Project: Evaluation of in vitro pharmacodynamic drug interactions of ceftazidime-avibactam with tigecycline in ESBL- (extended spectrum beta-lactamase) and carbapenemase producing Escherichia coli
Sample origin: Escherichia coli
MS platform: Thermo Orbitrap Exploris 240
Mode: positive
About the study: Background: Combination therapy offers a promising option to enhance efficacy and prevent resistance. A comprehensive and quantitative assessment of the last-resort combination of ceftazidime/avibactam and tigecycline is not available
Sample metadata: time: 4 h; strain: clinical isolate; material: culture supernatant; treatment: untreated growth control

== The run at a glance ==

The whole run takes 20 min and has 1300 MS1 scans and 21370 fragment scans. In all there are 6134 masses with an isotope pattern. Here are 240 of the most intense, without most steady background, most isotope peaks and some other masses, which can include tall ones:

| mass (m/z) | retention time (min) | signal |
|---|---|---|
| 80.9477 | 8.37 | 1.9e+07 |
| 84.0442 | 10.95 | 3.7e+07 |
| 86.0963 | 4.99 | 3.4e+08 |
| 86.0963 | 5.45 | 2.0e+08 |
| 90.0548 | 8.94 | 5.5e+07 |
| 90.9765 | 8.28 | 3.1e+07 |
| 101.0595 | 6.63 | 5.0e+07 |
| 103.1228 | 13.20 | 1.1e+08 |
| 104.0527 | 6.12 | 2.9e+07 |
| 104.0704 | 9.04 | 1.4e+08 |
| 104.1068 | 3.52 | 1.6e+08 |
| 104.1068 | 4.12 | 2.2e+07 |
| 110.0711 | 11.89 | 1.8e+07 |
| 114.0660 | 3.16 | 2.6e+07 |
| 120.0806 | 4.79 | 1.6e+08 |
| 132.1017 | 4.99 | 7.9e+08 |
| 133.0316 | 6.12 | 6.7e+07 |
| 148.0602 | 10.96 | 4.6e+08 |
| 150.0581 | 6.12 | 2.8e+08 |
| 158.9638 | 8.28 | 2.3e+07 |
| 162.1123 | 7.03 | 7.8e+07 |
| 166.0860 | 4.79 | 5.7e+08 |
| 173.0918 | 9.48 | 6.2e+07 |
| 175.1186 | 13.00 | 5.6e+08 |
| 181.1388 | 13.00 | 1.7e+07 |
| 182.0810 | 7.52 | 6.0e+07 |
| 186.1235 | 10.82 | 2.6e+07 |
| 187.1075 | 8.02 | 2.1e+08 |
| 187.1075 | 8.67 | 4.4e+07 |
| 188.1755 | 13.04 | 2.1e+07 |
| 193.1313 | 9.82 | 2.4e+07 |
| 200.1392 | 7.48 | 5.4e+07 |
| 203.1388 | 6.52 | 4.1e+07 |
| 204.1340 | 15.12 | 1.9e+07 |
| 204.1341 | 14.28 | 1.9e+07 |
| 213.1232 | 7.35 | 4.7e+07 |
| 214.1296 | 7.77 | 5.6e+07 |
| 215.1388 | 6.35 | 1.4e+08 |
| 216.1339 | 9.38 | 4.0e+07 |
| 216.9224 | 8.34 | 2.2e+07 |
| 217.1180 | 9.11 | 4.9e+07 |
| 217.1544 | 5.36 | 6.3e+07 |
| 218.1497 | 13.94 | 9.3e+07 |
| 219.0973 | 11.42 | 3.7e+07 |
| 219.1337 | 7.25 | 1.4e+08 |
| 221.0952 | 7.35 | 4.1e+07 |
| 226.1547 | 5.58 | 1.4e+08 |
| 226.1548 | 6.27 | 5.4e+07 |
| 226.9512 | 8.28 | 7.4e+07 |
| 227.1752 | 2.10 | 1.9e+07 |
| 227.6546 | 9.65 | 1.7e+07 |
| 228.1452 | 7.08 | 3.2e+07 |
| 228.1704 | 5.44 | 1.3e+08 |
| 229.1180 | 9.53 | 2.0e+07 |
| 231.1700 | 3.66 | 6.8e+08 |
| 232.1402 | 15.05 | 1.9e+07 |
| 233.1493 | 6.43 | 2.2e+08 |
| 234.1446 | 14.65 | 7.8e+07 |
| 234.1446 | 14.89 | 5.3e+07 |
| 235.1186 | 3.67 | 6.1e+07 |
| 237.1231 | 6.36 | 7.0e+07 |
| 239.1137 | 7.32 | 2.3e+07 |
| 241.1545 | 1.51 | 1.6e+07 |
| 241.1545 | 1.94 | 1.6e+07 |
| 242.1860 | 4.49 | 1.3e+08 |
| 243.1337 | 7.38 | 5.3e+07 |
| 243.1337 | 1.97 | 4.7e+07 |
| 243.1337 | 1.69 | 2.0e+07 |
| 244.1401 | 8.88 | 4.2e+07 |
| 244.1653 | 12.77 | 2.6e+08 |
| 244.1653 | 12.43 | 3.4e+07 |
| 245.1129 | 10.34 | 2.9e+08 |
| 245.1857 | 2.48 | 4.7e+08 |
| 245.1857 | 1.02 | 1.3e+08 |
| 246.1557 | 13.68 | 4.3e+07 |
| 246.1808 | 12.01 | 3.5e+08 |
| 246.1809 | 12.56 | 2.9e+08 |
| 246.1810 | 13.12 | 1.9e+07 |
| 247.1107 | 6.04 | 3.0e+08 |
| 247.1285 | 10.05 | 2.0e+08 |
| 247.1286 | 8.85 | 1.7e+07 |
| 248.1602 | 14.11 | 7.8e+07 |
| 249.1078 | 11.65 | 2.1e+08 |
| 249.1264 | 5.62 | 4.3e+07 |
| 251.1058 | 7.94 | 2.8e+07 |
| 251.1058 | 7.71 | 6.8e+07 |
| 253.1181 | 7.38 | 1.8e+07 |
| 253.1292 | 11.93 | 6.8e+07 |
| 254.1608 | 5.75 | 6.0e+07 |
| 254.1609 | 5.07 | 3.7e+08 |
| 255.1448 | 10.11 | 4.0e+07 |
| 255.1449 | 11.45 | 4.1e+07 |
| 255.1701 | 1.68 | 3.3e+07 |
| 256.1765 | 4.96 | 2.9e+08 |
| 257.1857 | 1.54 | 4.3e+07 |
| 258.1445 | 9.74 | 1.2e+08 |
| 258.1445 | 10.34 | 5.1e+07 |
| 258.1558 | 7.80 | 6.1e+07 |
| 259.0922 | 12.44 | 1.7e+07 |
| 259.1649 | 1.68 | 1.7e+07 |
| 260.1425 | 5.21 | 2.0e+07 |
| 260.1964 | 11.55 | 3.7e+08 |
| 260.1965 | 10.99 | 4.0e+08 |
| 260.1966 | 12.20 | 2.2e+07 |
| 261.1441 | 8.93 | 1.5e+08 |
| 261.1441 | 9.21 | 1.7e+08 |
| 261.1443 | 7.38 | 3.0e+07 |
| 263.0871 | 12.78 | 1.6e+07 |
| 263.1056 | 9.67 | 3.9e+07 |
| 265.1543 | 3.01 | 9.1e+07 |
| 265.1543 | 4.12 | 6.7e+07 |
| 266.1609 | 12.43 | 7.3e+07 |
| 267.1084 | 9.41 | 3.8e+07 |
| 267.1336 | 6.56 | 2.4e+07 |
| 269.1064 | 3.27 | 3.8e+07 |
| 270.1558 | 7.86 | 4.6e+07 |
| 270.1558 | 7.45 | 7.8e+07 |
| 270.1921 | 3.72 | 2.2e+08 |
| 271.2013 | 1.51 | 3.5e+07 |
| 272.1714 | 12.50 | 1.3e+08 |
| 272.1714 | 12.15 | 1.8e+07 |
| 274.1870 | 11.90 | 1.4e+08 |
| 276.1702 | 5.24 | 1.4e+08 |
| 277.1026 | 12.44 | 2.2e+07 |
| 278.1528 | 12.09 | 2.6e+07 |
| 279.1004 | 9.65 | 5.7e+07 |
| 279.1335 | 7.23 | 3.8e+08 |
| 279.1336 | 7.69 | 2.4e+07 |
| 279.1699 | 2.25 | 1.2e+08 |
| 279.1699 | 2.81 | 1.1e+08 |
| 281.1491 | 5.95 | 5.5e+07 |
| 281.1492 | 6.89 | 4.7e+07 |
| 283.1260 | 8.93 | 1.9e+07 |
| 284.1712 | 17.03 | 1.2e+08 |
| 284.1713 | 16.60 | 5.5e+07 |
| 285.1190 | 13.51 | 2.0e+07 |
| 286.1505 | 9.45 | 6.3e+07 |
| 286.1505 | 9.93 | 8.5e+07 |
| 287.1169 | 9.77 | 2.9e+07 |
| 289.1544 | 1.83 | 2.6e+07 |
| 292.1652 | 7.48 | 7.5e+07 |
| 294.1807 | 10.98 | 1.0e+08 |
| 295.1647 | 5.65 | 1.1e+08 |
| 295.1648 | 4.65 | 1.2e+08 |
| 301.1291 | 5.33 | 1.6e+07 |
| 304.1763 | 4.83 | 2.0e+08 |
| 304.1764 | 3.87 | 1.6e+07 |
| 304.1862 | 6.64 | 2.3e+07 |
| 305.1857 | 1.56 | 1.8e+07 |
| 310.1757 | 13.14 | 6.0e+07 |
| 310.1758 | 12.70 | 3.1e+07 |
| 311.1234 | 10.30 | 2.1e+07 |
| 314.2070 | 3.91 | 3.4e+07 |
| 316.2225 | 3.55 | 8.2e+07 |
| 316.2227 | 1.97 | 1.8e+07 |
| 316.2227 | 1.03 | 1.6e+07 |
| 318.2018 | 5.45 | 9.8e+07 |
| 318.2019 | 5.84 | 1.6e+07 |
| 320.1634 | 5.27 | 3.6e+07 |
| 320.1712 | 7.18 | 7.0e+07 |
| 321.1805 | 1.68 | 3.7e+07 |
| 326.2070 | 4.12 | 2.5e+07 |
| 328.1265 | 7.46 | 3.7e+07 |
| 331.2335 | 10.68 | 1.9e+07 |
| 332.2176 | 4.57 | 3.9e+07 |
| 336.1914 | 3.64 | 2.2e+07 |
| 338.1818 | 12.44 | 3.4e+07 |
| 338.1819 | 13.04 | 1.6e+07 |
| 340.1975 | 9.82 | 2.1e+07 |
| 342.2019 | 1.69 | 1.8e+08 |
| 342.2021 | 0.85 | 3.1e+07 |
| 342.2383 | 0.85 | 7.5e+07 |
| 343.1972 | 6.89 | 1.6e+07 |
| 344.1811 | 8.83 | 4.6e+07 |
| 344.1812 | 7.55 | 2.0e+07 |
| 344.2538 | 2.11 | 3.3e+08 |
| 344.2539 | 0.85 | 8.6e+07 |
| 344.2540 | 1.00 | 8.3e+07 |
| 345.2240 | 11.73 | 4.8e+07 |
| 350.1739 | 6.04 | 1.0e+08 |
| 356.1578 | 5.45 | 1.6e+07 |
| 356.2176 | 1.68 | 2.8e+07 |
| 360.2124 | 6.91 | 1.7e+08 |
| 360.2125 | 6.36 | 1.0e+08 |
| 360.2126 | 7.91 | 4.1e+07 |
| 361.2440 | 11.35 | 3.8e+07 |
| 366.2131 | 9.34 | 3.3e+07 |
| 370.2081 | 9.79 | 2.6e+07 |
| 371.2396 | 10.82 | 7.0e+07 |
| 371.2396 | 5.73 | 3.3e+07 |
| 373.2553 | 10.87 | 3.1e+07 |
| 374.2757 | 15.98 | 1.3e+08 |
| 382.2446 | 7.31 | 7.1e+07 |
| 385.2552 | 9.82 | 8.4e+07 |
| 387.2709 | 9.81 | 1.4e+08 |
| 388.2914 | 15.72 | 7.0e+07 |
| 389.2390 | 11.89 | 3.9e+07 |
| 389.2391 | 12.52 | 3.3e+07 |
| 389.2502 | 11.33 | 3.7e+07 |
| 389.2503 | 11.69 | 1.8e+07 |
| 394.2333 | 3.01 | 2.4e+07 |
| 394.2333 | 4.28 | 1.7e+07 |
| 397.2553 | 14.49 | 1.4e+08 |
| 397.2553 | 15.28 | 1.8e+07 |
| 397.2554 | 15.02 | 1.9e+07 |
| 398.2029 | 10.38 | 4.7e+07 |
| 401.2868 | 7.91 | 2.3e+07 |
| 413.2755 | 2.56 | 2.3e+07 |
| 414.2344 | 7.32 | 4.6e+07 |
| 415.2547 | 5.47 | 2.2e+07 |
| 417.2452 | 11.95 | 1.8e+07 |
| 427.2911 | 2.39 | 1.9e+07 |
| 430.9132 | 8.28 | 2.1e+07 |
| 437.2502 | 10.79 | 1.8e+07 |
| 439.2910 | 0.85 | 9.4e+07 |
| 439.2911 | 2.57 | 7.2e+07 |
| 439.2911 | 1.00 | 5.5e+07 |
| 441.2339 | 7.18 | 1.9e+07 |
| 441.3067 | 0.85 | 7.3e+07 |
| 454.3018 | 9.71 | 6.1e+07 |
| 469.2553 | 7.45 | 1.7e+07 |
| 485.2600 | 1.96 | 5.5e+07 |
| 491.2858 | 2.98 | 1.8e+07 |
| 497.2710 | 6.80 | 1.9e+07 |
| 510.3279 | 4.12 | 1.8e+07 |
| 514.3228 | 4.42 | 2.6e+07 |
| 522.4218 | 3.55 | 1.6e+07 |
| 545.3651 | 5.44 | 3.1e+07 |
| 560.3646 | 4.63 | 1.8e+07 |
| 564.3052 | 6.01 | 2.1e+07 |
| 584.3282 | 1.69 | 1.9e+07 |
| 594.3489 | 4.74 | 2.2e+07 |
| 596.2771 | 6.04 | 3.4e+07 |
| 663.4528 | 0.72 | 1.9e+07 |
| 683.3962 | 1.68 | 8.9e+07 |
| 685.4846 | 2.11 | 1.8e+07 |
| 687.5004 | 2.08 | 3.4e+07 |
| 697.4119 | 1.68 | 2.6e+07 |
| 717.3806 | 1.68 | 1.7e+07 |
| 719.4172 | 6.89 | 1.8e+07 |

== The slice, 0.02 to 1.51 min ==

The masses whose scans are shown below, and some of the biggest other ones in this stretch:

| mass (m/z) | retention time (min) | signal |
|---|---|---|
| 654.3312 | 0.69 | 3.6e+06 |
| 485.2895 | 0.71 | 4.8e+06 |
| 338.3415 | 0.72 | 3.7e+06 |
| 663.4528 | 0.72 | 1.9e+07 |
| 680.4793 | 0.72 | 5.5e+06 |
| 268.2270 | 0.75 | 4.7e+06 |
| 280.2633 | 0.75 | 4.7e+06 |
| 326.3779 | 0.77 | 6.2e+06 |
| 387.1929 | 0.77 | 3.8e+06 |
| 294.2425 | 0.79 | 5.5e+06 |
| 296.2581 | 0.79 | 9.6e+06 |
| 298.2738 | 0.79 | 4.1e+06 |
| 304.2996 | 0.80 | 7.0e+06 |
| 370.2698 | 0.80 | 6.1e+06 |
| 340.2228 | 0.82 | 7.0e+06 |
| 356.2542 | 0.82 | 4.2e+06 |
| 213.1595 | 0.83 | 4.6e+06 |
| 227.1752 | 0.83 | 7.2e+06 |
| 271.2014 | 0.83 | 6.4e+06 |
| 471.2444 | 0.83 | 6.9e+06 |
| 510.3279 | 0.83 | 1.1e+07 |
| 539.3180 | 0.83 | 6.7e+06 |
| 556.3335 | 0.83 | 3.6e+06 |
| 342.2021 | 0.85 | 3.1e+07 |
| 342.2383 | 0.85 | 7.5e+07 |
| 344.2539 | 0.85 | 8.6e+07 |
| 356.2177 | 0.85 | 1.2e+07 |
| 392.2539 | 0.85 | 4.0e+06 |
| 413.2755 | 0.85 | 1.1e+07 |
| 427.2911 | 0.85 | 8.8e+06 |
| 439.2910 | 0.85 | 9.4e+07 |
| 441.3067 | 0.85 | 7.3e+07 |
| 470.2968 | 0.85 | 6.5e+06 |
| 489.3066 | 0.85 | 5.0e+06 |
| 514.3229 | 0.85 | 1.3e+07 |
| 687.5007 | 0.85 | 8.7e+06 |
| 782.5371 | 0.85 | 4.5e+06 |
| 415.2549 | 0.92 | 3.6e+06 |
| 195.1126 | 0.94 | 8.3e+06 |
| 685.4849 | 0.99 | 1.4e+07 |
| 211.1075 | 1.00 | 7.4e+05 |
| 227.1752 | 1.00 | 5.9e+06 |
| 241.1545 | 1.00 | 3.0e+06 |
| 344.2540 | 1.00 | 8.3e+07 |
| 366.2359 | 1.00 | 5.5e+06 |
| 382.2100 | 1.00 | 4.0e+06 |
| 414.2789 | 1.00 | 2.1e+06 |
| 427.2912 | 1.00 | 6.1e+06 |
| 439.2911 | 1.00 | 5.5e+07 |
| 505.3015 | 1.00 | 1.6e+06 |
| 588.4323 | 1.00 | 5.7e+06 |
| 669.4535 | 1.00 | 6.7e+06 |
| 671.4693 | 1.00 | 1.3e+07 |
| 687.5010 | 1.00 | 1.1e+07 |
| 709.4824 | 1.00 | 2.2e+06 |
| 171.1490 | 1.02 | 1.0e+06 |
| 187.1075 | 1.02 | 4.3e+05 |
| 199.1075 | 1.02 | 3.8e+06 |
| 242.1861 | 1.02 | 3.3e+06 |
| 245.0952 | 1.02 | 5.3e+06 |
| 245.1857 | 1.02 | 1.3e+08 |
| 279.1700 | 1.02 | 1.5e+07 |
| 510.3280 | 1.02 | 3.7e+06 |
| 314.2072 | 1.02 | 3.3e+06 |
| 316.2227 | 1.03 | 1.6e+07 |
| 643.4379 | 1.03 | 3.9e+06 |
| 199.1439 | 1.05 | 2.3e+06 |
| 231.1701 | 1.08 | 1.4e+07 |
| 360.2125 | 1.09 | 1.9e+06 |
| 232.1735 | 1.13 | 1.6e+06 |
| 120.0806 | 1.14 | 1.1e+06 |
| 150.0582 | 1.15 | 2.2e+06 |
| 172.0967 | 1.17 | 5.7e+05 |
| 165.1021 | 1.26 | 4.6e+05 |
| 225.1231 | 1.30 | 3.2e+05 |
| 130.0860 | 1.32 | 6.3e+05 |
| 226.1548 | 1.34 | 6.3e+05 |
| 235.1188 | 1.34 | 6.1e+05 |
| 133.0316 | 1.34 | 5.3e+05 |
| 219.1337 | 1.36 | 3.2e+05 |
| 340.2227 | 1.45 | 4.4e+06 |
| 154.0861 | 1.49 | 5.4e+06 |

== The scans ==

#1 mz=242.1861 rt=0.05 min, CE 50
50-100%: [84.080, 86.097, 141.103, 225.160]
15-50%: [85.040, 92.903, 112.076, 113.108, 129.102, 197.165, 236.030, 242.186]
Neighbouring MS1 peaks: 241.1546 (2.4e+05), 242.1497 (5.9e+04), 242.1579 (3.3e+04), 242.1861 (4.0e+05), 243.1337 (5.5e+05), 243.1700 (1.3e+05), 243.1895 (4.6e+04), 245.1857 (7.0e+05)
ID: Likely formula C12H23N3O2 ([M+H]+, ion C12H24N3O2+).
Fragment ions:
  m/z 84.080 C5H10N+ (C7H14N2O2 lost)
  m/z 85.040 C3H5N2O+ (C9H19NO lost)
  m/z 86.097 C5H12N+ (C7H12N2O2 lost)
  m/z 112.076 C6H10NO+ (C6H14N2O lost)
  m/z 113.108 C6H13N2+ (C6H11NO2 lost)
  m/z 129.102 C6H13N2O+ (C6H11NO lost)
  m/z 141.103 C7H13N2O+ (C5H11NO lost)
  m/z 197.165 C11H21N2O+ (CH3NO lost)
  m/z 225.160 C12H21N2O2+ (NH3 lost)
  m/z 242.186 C12H24N3O2+ precursor
Chance of each structure for C12H23N3O2 [M+H]+:
  3-(4-aminobutyl)-6-(2-methylpropyl)piperazine-2,5-dione, CC(C)CC1NC(=O)C(CCCCN)NC1=O 0.23
  3-(4-aminobutyl)-6-[(2S)-butan-2-yl]piperazine-2,5-dione, CCC(C)C1NC(=O)C(CCCCN)NC1=O (in silico) 0.04
  something else 0.73

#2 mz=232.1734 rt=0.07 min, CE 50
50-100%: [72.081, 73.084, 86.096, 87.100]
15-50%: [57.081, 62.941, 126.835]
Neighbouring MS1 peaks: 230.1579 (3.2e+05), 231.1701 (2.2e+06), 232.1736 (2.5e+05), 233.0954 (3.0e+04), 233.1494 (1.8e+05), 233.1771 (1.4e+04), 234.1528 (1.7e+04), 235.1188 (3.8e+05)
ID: The ion is C11H23N2O3+. The selected precursor is its M+1 isotope peak.

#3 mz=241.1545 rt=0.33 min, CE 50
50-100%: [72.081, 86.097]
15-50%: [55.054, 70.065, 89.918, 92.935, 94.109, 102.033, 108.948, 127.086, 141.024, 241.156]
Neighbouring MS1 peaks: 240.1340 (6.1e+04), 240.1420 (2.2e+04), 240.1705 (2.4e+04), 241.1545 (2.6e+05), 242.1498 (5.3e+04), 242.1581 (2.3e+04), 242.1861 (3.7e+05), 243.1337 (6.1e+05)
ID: The ion is C12H21N2O3+. This scan alone may not settle the call.
Fragment ions:
  m/z 55.054 C4H7+ (C8H14N2O3 lost)
  m/z 70.065 C4H8N+ (C8H13NO3 lost)
  m/z 72.081 C4H10N+ (C8H11NO3 lost)
  m/z 86.097 C5H12N+ (C7H9NO3 lost)
  m/z 127.086 C6H11N2O+ (C6H10O2 lost)
  m/z 241.156 C12H21N2O3+ precursor

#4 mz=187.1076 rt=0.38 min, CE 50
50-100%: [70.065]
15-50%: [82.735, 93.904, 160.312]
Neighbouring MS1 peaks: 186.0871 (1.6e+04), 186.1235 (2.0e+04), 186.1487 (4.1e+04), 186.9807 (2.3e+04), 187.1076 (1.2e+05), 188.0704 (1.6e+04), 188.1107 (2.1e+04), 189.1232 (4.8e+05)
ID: Likely formula C8H14N2O3 ([M+H]+, ion C8H15N2O3+). Class: Carboxylic acids and derivatives. This scan alone may not settle the call.
Fragment ions:
  m/z 70.065 C4H8N+ (C4H7NO3 lost)
Chance of each structure for C8H14N2O3 [M+H]+:
  Alanyl-proline, CC(N)C(=O)N1CCCC1C(=O)O 0.31
  Methyl prolylglycinate, COC(=O)CNC(=O)C1CCCN1 0.04
  something else 0.65

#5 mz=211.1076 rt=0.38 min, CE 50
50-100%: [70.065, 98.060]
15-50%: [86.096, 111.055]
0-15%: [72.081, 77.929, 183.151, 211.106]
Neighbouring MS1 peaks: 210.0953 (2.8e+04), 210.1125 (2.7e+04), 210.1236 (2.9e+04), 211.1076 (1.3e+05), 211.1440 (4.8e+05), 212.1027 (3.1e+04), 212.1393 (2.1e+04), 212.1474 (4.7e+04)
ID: The ion is C10H15N2O3+.
Fragment ions:
  m/z 70.065 C4H8N+ (C6H7NO3 lost)
  m/z 72.081 C4H10N+ (C6H5NO3 lost)
  m/z 86.096 C5H12N+ (C5H3NO3 lost)
  m/z 98.060 C5H8NO+ (C5H7NO2 lost)
  m/z 111.055 C5H7N2O+ (C5H8O2 lost)
  m/z 211.106 C10H15N2O3+ precursor
Chance of each structure for C10H14N2O3 [M+H]+:
  Cyclic-Pro-hyp, O=C1C2CC(O)CN2C(=O)C2CCCN12 0.10
  something else 0.90

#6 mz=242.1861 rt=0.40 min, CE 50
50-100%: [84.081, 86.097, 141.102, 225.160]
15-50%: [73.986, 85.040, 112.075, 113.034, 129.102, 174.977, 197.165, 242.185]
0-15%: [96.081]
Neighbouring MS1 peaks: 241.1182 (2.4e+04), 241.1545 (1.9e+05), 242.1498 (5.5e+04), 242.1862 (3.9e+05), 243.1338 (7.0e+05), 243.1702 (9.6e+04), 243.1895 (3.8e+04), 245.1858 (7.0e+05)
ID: Likely formula C12H23N3O2 ([M+H]+, ion C12H24N3O2+).
Fragment ions:
  m/z 84.081 C5H10N+ (C7H14N2O2 lost)
  m/z 85.040 C3H5N2O+ (C9H19NO lost)
  m/z 86.097 C5H12N+ (C7H12N2O2 lost)
  m/z 96.081 C6H10N+ (C6H14N2O2 lost)
  m/z 112.075 C6H10NO+ (C6H14N2O lost)
  m/z 113.034 C4H5N2O2+ (C8H19N lost)
  m/z 129.102 C6H13N2O+ (C6H11NO lost)
  m/z 141.102 C7H13N2O+ (C5H11NO lost)
  m/z 197.165 C11H21N2O+ (CH3NO lost)
  m/z 225.160 C12H21N2O2+ (NH3 lost)
  m/z 242.185 C12H24N3O2+ precursor
Chance of each structure for C12H23N3O2 [M+H]+:
  3-(4-aminobutyl)-6-(2-methylpropyl)piperazine-2,5-dione, CC(C)CC1NC(=O)C(CCCCN)NC1=O 0.22
  3-(4-aminobutyl)-6-[(2S)-butan-2-yl]piperazine-2,5-dione, CCC(C)C1NC(=O)C(CCCCN)NC1=O (in silico) 0.10
  something else 0.68

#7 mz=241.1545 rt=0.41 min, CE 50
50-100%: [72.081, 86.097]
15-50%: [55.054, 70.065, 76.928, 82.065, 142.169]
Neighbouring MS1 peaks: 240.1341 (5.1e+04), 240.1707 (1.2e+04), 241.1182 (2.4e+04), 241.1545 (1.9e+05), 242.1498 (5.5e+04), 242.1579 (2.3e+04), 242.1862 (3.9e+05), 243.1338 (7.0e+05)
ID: The ion is C12H21N2O3+.
Fragment ions:
  m/z 55.054 C4H7+ (C8H14N2O3 lost)
  m/z 70.065 C4H8N+ (C8H13NO3 lost)
  m/z 72.081 C4H10N+ (C8H11NO3 lost)
  m/z 82.065 C5H8N+ (C7H13NO3 lost)
  m/z 86.097 C5H12N+ (C7H9NO3 lost)

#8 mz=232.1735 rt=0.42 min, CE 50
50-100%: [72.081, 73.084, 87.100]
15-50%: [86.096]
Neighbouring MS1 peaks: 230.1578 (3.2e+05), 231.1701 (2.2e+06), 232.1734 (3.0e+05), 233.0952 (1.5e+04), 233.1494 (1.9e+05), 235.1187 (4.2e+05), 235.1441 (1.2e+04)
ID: Likely formula C11H22N2O3 ([M+H]+, ion C11H23N2O3+). The selected precursor is its M+1 isotope peak.

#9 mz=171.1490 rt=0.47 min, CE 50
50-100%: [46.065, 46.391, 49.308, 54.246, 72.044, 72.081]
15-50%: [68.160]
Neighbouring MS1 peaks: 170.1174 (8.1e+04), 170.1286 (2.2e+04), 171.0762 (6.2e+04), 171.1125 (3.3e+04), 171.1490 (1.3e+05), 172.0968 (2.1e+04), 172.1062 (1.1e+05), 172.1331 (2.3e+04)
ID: Likely formula C9H18N2O ([M+H]+, ion C9H19N2O+).
Fragment ions:
  m/z 46.065 C2H8N+ (C7H11NO lost)
  m/z 72.044 C3H6NO+ (C6H13N lost)
  m/z 72.081 C4H10N+ (C5H9NO lost)

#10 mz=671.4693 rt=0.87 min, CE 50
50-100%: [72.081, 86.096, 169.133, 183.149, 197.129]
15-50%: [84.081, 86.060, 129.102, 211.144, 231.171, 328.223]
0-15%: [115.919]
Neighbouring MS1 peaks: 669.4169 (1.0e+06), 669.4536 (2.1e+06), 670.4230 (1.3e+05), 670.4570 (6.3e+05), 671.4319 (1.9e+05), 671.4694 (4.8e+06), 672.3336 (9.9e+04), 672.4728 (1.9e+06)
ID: Fragments with one fitting formula: 169.133 C9H17N2O+, 129.102 C6H13N2O+, 86.096 C5H12N+, 86.060 C4H8NO+, 84.081 C5H10N+, 72.081 C4H10N+. Often a marker: 86.096 (leucine or isoleucine immonium), 84.081 (lysine or pipecolate immonium); isomers are possible. Tentative formulas, best first: C33H63N6O8+ 0.41. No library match.

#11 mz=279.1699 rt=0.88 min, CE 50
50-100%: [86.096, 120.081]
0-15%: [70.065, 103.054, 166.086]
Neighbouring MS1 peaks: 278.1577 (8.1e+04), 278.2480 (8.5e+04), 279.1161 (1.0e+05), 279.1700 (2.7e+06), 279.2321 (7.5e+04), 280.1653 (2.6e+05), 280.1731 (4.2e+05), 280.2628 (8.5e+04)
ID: [M+H]+ of C15H22N2O3; a weak lead is H-Phe-Leu-OH, CC(C)CC(NC(=O)C(N)Cc1ccccc1)C(=O)O or something close to it.
Fragment ions:
  m/z 70.065 C4H8N+
  m/z 86.096 C5H12N+ (C10H11NO3 lost)
  m/z 103.054 C8H7+ (C7H16N2O3 lost)
  m/z 120.081 C8H10N+ (C7H13NO3 lost)

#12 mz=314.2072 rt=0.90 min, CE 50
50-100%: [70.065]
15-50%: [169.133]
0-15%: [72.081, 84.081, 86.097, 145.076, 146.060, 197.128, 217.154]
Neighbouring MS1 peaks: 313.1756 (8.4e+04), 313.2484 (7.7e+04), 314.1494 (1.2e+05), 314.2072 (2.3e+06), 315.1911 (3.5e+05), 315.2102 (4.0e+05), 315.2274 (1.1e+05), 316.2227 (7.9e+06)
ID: [M+H]+ of C15H27N3O4; a weak lead is Pro-Val-Val, CC(C)C(NC(=O)C(NC(=O)C1CCCN1)C(C)C)C(=O)O or something close to it.
Fragment ions:
  m/z 70.065 C4H8N+
  m/z 72.081 C4H10N+
  m/z 169.133 C9H17N2O+ (C6H11NO3 lost)

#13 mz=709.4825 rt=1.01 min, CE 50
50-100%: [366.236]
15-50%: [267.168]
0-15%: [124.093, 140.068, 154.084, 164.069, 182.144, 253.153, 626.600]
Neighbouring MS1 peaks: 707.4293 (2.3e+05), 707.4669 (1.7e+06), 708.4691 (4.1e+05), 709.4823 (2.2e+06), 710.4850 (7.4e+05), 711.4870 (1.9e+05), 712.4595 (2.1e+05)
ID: Ion formula probably C34H66N6NaO8+.
Fragment ions:
  m/z 140.068 C5H11NNaO2+
  m/z 154.084 C6H13NNaO2+
  m/z 267.168 C12H24N2NaO3+
  m/z 366.236 C17H33N3NaO4+

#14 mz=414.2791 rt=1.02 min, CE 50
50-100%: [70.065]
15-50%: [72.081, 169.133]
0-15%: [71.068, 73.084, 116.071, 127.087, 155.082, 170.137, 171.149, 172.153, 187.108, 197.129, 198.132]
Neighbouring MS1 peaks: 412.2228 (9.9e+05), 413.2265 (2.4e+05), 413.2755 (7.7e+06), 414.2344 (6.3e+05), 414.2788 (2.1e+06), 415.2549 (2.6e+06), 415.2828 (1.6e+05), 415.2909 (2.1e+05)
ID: Likely formula C20H36N4O5 ([M+H]+, ion C20H37N4O5+). The selected precursor is its M+1 isotope peak.

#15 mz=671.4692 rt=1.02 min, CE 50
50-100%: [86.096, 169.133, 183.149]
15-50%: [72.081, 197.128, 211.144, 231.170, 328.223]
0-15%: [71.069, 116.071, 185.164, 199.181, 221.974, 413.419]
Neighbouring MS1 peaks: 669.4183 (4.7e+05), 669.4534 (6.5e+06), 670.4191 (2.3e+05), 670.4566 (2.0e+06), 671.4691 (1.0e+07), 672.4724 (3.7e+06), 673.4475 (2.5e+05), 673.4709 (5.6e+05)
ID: Fragments with one fitting formula: 169.133 C9H17N2O+, 116.071 C5H10NO2+, 86.096 C5H12N+, 72.081 C4H10N+. Often a marker: 86.096 (leucine or isoleucine immonium); isomers are possible. Tentative formulas, best first: C33H63N6O8+ 0.44. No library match.

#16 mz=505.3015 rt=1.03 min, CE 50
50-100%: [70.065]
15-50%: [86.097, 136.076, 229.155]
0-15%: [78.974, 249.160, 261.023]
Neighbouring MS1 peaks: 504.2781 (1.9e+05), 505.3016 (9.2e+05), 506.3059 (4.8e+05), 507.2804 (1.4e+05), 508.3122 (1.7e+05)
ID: [M+H]+ of C26H40N4O6; a weak lead is CCC(C)C(NC(=O)C1CCCN1C(=O)C(NC(=O)C(N)Cc1ccc(O)cc1)C(C)CC)C(=O)O or something close to it.
Fragment ions:
  m/z 70.065 C4H8N+
  m/z 86.097 C5H12N+
  m/z 136.076 C8H10NO+
  m/z 229.155 C11H21N2O3+
  m/z 249.160 C14H21N2O2+

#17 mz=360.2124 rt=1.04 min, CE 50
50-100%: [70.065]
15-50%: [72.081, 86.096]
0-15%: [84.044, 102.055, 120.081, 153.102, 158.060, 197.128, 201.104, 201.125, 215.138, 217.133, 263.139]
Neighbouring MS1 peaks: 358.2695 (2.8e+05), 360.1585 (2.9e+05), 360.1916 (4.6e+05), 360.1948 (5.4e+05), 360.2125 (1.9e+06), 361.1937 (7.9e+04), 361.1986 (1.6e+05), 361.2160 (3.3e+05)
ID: Likely formula C16H29N3O6 ([M+H]+, ion C16H30N3O6+).
Fragment ions:
  m/z 70.065 C4H8N+
  m/z 72.081 C4H10N+
  m/z 84.044 C4H6NO+
  m/z 86.096 C5H12N+
  m/z 102.055 C4H8NO2+
  m/z 153.102 C8H13N2O+
  m/z 197.128 C10H17N2O2+ (C6H13NO4 lost)
  m/z 215.138 C10H19N2O3+ (C6H11NO3 lost)
  m/z 263.139 C14H19N2O3+

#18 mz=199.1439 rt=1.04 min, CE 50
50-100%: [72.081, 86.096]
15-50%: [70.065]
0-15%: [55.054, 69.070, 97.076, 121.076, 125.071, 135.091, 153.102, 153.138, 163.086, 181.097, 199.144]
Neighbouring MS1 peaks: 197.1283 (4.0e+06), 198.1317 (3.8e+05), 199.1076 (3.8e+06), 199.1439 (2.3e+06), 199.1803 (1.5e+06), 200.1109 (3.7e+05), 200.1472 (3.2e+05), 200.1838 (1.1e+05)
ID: The ion is C10H19N2O2+.
Fragment ions:
  m/z 55.054 C4H7+ (C6H12N2O2 lost)
  m/z 69.070 C5H9+ (C5H10N2O2 lost)
  m/z 70.065 C4H8N+ (C6H11NO2 lost)
  m/z 72.081 C4H10N+ (C6H9NO2 lost)
  m/z 86.096 C5H12N+ (C5H7NO2 lost)
  m/z 97.076 C5H9N2+ (C5H10O2 lost)
  m/z 121.076 C7H9N2+
  m/z 125.071 C6H9N2O+ (C4H10O lost)
  m/z 135.091 C8H11N2+
  m/z 153.102 C8H13N2O+ (C2H6O lost)
  m/z 153.138 C9H17N2+ (CH2O2 lost)
  m/z 199.144 C10H19N2O2+ precursor
Chance of each structure for C10H18N2O2 [M+H]+:
  3,6-Diisopropylpiperazine-2,5-dione, CC(C)C1NC(=O)C(C(C)C)NC1=O 0.22
  3-propan-2-yl-6-propylpiperazine-2,5-dione, CCCC1NC(=O)C(C(C)C)NC1=O 0.14
  something else 0.64

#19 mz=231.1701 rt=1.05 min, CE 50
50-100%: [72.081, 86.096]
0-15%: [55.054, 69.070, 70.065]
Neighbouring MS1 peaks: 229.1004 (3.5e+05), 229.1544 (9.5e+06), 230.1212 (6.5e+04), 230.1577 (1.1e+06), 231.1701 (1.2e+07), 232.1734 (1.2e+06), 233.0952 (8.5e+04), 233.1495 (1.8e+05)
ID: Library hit: ValylIsoleucine; C11H22N2O3; [M+H]+; CCC(C)C(NC(=O)C(N)C(C)C)C(=O)O. Isomers are not excluded.
Fragment ions:
  m/z 55.054 C4H7+ (C7H16N2O3 lost)
  m/z 70.065 C4H8N+ (C7H15NO3 lost)
  m/z 72.081 C4H10N+ (C7H13NO3 lost)
  m/z 86.096 C5H12N+ (C6H11NO3 lost)

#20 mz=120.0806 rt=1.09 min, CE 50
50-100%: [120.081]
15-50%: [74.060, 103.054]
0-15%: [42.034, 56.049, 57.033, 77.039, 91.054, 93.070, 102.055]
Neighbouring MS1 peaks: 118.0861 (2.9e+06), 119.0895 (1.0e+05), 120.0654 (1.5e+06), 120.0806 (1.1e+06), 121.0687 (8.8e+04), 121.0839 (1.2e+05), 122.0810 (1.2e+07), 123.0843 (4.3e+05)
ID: The ion is C8H10N+. May be an in-source fragment.
Fragment ions:
  m/z 56.049 C3H6N+ (C5H4 lost)
  m/z 77.039 C6H5+ (C2H5N lost)
  m/z 91.054 C7H7+ (CH3N lost)
  m/z 93.070 C7H9+ (HCN lost)
  m/z 103.054 C8H7+ (NH3 lost)
  m/z 120.081 C8H10N+ precursor

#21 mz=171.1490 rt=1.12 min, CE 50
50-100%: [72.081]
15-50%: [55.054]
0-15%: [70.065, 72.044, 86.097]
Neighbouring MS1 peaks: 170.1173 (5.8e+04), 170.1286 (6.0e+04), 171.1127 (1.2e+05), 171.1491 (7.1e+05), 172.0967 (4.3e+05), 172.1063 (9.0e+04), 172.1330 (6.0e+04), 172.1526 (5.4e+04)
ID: The ion is C9H19N2O+.
Fragment ions:
  m/z 55.054 C4H7+ (C5H12N2O lost)
  m/z 70.065 C4H8N+ (C5H11NO lost)
  m/z 72.081 C4H10N+ (C5H9NO lost)

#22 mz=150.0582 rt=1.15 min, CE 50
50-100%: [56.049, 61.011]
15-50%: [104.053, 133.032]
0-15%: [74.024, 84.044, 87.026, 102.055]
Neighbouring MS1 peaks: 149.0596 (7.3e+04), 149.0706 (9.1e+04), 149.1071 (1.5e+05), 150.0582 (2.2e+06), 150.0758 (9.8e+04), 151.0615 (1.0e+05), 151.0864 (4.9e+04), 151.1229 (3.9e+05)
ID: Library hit: Methionine; C5H11NO2S; [M+H]+; CSCCC(N)C(=O)O.
Fragment ions:
  m/z 56.049 C3H6N+ (C2H6O2S lost)
  m/z 61.011 C2H5S+ (C3H7NO2 lost)
  m/z 74.024 C2H4NO2+ (C3H8S lost)
  m/z 84.044 C4H6NO+
  m/z 87.026 C4H7S+ (CH5NO2 lost)
  m/z 102.055 C4H8NO2+ (CH4S lost)
  m/z 104.053 C4H10NS+ (CH2O2 lost)
  m/z 133.032 C5H9O2S+ (NH3 lost)

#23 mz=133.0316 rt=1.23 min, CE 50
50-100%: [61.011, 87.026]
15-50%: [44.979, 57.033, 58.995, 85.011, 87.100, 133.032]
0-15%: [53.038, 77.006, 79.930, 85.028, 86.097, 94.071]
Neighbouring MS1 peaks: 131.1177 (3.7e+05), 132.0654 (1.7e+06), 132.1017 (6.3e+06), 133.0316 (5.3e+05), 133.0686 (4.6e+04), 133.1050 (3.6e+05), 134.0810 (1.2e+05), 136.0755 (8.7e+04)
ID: The ion is C5H9O2S+.
Fragment ions:
  m/z 44.979 CHS+ (C4H8O2 lost)
  m/z 53.038 C4H5+ (CH4O2S lost)
  m/z 57.033 C3H5O+ (C2H4OS lost)
  m/z 58.995 C2H3S+ (C3H6O2 lost)
  m/z 61.011 C2H5S+ (C3H4O2 lost)
  m/z 77.006 C2H5OS+ (C3H4O lost)
  m/z 85.011 C4H5S+ (CH4O2 lost)
  m/z 85.028 C4H5O2+ (CH4S lost)
  m/z 87.026 C4H7S+ (CH2O2 lost)
  m/z 133.032 C5H9O2S+ precursor

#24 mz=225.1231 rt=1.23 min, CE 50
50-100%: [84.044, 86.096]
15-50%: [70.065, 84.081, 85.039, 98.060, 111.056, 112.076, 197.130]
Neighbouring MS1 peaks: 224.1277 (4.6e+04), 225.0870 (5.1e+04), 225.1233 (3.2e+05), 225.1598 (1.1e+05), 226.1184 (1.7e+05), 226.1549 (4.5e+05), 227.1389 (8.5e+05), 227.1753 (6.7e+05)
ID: The ion is C11H17N2O3+.
Fragment ions:
  m/z 70.065 C4H8N+ (C7H9NO3 lost)
  m/z 84.044 C4H6NO+ (C7H11NO2 lost)
  m/z 84.081 C5H10N+ (C6H7NO3 lost)
  m/z 85.039 C3H5N2O+ (C8H12O2 lost)
  m/z 86.096 C5H12N+ (C6H5NO3 lost)
  m/z 98.060 C5H8NO+ (C6H9NO2 lost)
  m/z 111.056 C5H7N2O+ (C6H10O2 lost)
  m/z 112.076 C6H10NO+ (C5H7NO2 lost)

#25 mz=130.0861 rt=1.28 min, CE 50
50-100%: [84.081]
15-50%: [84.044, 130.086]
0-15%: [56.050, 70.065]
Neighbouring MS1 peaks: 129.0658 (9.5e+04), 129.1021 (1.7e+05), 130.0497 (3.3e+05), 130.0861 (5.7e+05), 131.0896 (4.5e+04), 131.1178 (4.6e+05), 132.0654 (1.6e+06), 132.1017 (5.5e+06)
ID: Likely formula C6H11NO2 ([M+H]+, ion C6H12NO2+). Class: Carboxylic acids and derivatives.
Fragment ions:
  m/z 56.050 C3H6N+ (C3H6O2 lost)
  m/z 84.044 C4H6NO+ (C2H6O lost)
  m/z 84.081 C5H10N+ (CH2O2 lost)
  m/z 130.086 C6H12NO2+ precursor
Chance of each structure for C6H11NO2 [M+H]+:
  Pipecolic acid, O=C(O)C1CCCCN1 0.35
  something else 0.65

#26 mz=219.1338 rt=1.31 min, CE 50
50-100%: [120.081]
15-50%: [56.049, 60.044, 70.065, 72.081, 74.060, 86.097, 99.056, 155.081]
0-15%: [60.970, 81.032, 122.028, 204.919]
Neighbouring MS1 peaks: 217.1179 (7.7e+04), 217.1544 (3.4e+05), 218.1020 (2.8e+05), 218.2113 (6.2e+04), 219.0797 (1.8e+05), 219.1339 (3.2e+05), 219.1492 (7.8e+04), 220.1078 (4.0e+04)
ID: Likely formula C9H18N2O4 ([M+H]+, ion C9H19N2O4+).
Fragment ions:
  m/z 56.049 C3H6N+ (C6H13NO4 lost)
  m/z 60.044 C2H6NO+ (C7H13NO3 lost)
  m/z 70.065 C4H8N+ (C5H11NO4 lost)
  m/z 72.081 C4H10N+ (C5H9NO4 lost)
  m/z 74.060 C3H8NO+ (C6H11NO3 lost)
  m/z 81.032 C5H5O+
  m/z 86.097 C5H12N+ (C4H7NO4 lost)
  m/z 99.056 C4H7N2O+ (C5H12O3 lost)
  m/z 120.081 C8H10N+
  m/z 155.081 C7H11N2O2+

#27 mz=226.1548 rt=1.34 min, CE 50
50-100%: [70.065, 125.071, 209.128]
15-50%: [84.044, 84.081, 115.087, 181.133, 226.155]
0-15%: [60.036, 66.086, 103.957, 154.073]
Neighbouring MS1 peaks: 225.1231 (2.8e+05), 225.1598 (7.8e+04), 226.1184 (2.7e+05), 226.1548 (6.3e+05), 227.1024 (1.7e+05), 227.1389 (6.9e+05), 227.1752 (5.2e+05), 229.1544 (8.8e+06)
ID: Likely formula C11H19N3O2 ([M+H]+, ion C11H20N3O2+). Class: Carboxylic acids and derivatives.
Fragment ions:
  m/z 70.065 C4H8N+ (C7H12N2O2 lost)
  m/z 84.044 C4H6NO+ (C7H14N2O lost)
  m/z 84.081 C5H10N+ (C6H10N2O2 lost)
  m/z 115.087 C5H11N2O+ (C6H9NO lost)
  m/z 125.071 C6H9N2O+ (C5H11NO lost)
  m/z 154.073 C7H10N2O2+•
  m/z 181.133 C10H17N2O+ (CH3NO lost)
  m/z 209.128 C11H17N2O2+ (NH3 lost)
  m/z 226.155 C11H20N3O2+ precursor

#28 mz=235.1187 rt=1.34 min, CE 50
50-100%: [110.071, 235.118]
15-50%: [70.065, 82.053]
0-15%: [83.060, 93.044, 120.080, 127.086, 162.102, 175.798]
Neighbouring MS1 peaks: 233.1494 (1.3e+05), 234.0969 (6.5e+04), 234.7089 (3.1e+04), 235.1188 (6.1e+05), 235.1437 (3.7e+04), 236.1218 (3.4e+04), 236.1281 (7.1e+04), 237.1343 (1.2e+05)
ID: Neutral formula C11H14N4O2 ([M+H]+); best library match Cyclo(his-pro), SMILES O=C1NC(Cc2cnc[nH]2)C(=O)N2CCCC12.
Fragment ions:
  m/z 70.065 C4H8N+ pyrrolinium (proline/pyrrolidine immonium)
  m/z 83.060 C4H7N2+ (C7H8N2O2 lost)
  m/z 93.044 C5H5N2+ (C6H10N2O2 lost)
  m/z 110.071 C5H8N3+ histidine immonium
  m/z 162.102 C9H12N3+ (C2H3NO2 lost)
  m/z 235.118 C11H15N4O2+ precursor

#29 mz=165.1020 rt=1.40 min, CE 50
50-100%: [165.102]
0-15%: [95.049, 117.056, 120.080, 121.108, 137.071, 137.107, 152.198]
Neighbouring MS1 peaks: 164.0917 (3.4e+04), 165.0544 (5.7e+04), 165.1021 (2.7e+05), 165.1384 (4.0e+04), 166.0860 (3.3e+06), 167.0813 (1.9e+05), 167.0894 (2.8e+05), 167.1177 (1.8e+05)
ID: Likely formula C9H12N2O ([M+H]+, ion C9H13N2O+).
Fragment ions:
  m/z 95.049 C6H7O+ (C3H6N2 lost)
  m/z 117.056 C8H7N+•
  m/z 120.080 C8H10N+ (CH3NO lost)
  m/z 137.071 C7H9N2O+ (C2H4 lost)
  m/z 137.107 C8H13N2+ (CO lost)
  m/z 165.102 C9H13N2O+ precursor
Chance of each structure for C9H12N2O [M+H]+:
  NC(=O)C(N)Cc1ccccc1 0.43
  something else 0.57

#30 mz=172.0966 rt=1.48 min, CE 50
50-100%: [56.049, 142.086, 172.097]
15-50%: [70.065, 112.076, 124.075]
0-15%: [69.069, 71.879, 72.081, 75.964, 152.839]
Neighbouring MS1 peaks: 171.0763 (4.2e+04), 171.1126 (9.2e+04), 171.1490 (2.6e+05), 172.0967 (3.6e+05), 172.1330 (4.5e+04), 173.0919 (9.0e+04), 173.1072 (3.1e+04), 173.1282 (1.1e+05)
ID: The ion is C8H14NO3+.
Fragment ions:
  m/z 56.049 C3H6N+ (C5H8O3 lost)
  m/z 69.069 C5H9+ (C3H5NO3 lost)
  m/z 70.065 C4H8N+ (C4H6O3 lost)
  m/z 72.081 C4H10N+ (C4H4O3 lost)
  m/z 112.076 C6H10NO+ (C2H4O2 lost)
  m/z 124.075 C7H10NO+ (CH4O2 lost)
  m/z 142.086 C7H12NO2+ (CH2O lost)
  m/z 172.097 C8H14NO3+ precursor

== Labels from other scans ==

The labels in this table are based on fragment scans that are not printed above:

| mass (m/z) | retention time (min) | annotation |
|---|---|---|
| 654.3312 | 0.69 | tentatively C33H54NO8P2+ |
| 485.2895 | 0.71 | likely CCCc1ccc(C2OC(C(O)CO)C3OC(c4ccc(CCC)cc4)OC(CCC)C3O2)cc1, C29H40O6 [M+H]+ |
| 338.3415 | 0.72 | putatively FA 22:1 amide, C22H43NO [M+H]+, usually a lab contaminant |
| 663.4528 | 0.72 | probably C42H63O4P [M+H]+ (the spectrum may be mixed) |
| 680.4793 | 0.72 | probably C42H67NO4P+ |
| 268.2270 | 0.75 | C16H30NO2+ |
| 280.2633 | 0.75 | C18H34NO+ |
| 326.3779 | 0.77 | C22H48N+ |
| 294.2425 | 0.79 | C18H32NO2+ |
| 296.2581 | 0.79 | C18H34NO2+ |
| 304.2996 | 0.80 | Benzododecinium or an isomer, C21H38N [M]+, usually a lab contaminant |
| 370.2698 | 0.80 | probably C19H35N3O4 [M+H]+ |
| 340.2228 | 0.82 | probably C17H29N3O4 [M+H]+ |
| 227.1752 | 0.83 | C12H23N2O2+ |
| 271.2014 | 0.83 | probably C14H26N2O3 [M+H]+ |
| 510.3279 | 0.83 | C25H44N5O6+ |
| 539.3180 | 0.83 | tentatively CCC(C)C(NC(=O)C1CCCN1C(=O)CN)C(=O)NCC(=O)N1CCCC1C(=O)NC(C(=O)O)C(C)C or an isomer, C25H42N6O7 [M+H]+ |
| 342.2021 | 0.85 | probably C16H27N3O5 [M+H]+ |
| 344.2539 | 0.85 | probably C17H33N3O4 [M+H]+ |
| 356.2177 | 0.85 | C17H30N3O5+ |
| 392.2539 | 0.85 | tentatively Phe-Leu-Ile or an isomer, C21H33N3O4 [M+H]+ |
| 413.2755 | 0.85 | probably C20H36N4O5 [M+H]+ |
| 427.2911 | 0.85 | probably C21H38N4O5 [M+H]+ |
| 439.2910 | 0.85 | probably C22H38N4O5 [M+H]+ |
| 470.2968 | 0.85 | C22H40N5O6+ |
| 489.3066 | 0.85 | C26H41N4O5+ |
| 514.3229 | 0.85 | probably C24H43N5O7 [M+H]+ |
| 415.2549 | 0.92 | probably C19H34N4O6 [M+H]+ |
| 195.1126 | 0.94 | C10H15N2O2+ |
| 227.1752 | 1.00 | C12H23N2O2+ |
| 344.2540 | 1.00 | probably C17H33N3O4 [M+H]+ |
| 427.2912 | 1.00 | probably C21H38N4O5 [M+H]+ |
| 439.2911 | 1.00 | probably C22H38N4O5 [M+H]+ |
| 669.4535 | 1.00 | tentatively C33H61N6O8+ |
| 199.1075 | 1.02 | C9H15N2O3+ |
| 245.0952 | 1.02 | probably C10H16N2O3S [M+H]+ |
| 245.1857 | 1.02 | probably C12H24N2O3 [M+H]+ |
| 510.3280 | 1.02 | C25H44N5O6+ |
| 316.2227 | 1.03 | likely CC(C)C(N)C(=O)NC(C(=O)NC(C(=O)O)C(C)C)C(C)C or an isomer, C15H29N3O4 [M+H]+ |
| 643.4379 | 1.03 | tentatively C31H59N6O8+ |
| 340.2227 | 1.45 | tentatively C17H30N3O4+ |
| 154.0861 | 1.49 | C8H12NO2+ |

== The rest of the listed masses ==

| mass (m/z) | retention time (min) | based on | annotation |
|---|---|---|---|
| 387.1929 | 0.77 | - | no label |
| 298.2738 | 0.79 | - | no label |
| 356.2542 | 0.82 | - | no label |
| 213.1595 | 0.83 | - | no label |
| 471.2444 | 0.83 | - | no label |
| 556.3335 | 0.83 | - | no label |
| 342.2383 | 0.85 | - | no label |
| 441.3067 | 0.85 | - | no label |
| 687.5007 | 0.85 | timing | probably [2M+H]+ of the molecule that gives 344.2539 (C17H33N3O4) |
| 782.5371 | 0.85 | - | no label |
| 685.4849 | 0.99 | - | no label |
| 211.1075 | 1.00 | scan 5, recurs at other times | C10H15N2O3+ (perhaps background, or a peak's tail) |
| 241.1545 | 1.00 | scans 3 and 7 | probably C12H21N2O3+ |
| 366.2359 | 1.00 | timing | probably [M+Na]+ of the molecule that gives 344.2540 (C17H33N3O4) |
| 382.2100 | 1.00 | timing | probably [M+K]+ of the molecule that gives 344.2540 (C17H33N3O4) |
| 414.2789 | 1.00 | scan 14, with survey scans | probably an isotope peak of 413.2756 |
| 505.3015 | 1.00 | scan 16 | tentatively CCC(C)C(NC(=O)C1CCCN1C(=O)C(NC(=O)C(N)Cc1ccc(O)cc1)C(C)CC)C(=O)O or an isomer, C26H40N4O6 [M+H]+ |
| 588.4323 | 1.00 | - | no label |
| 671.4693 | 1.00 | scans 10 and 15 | no label |
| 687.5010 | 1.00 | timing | probably [2M+H]+ of the molecule that gives 344.2540 (C17H33N3O4) |
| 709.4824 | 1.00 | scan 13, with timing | probably [2M+Na]+ of the molecule that gives 344.2540 (C17H33N3O4) |
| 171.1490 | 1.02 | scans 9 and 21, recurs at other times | probably C9H18N2O [M+H]+ (perhaps background, or a peak's tail) |
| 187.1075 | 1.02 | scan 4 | probably C8H14N2O3 [M+H]+ |
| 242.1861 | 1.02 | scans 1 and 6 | probably C12H23N3O2 [M+H]+ |
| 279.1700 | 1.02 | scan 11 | tentatively H-Phe-Leu-OH or an isomer, C15H22N2O3 [M+H]+ |
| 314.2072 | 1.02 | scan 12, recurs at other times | tentatively Pro-Val-Val or an isomer, C15H27N3O4 [M+H]+ (perhaps background, or a peak's tail) |
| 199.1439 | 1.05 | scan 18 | C10H19N2O2+ |
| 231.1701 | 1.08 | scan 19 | putatively ValylIsoleucine or an isomer, C11H22N2O3 [M+H]+ |
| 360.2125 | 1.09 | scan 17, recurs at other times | probably C16H29N3O6 [M+H]+ (perhaps background, or a peak's tail) |
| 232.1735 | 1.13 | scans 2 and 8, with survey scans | probably an isotope peak of 231.1701 |
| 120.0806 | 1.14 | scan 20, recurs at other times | C8H10N+ (perhaps background, or a peak's tail) |
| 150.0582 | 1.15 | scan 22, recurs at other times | putatively Methionine, C5H11NO2S [M+H]+ (perhaps background, or a peak's tail) |
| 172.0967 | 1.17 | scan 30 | C8H14NO3+ |
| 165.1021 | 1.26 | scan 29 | probably C9H12N2O [M+H]+ |
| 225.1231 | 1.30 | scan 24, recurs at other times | C11H17N2O3+ (perhaps background, or a peak's tail) |
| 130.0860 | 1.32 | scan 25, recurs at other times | probably C6H11NO2 [M+H]+ (perhaps background, or a peak's tail) |
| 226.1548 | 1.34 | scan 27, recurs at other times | probably C11H19N3O2 [M+H]+ (perhaps background, or a peak's tail) |
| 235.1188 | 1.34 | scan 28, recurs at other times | putatively Cyclo(his-pro), C11H14N4O2 [M+H]+ (perhaps background, or a peak's tail) |
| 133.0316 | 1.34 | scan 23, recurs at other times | C5H9O2S+ (perhaps background, or a peak's tail) |
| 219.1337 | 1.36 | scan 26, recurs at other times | probably C9H18N2O4 [M+H]+ (perhaps background, or a peak's tail) |

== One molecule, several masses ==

- At 0.85 min, 2 masses probably come from one molecule, C17H33N3O4: 344.2539 [M+H]+ and 687.5007 [2M+H]+.
- At 1.00 min, 5 masses probably come from one molecule, C17H33N3O4: 344.2540 [M+H]+, 366.2359 [M+Na]+, 382.2100 [M+K]+, 687.5010 [2M+H]+ and 709.4824 [2M+Na]+.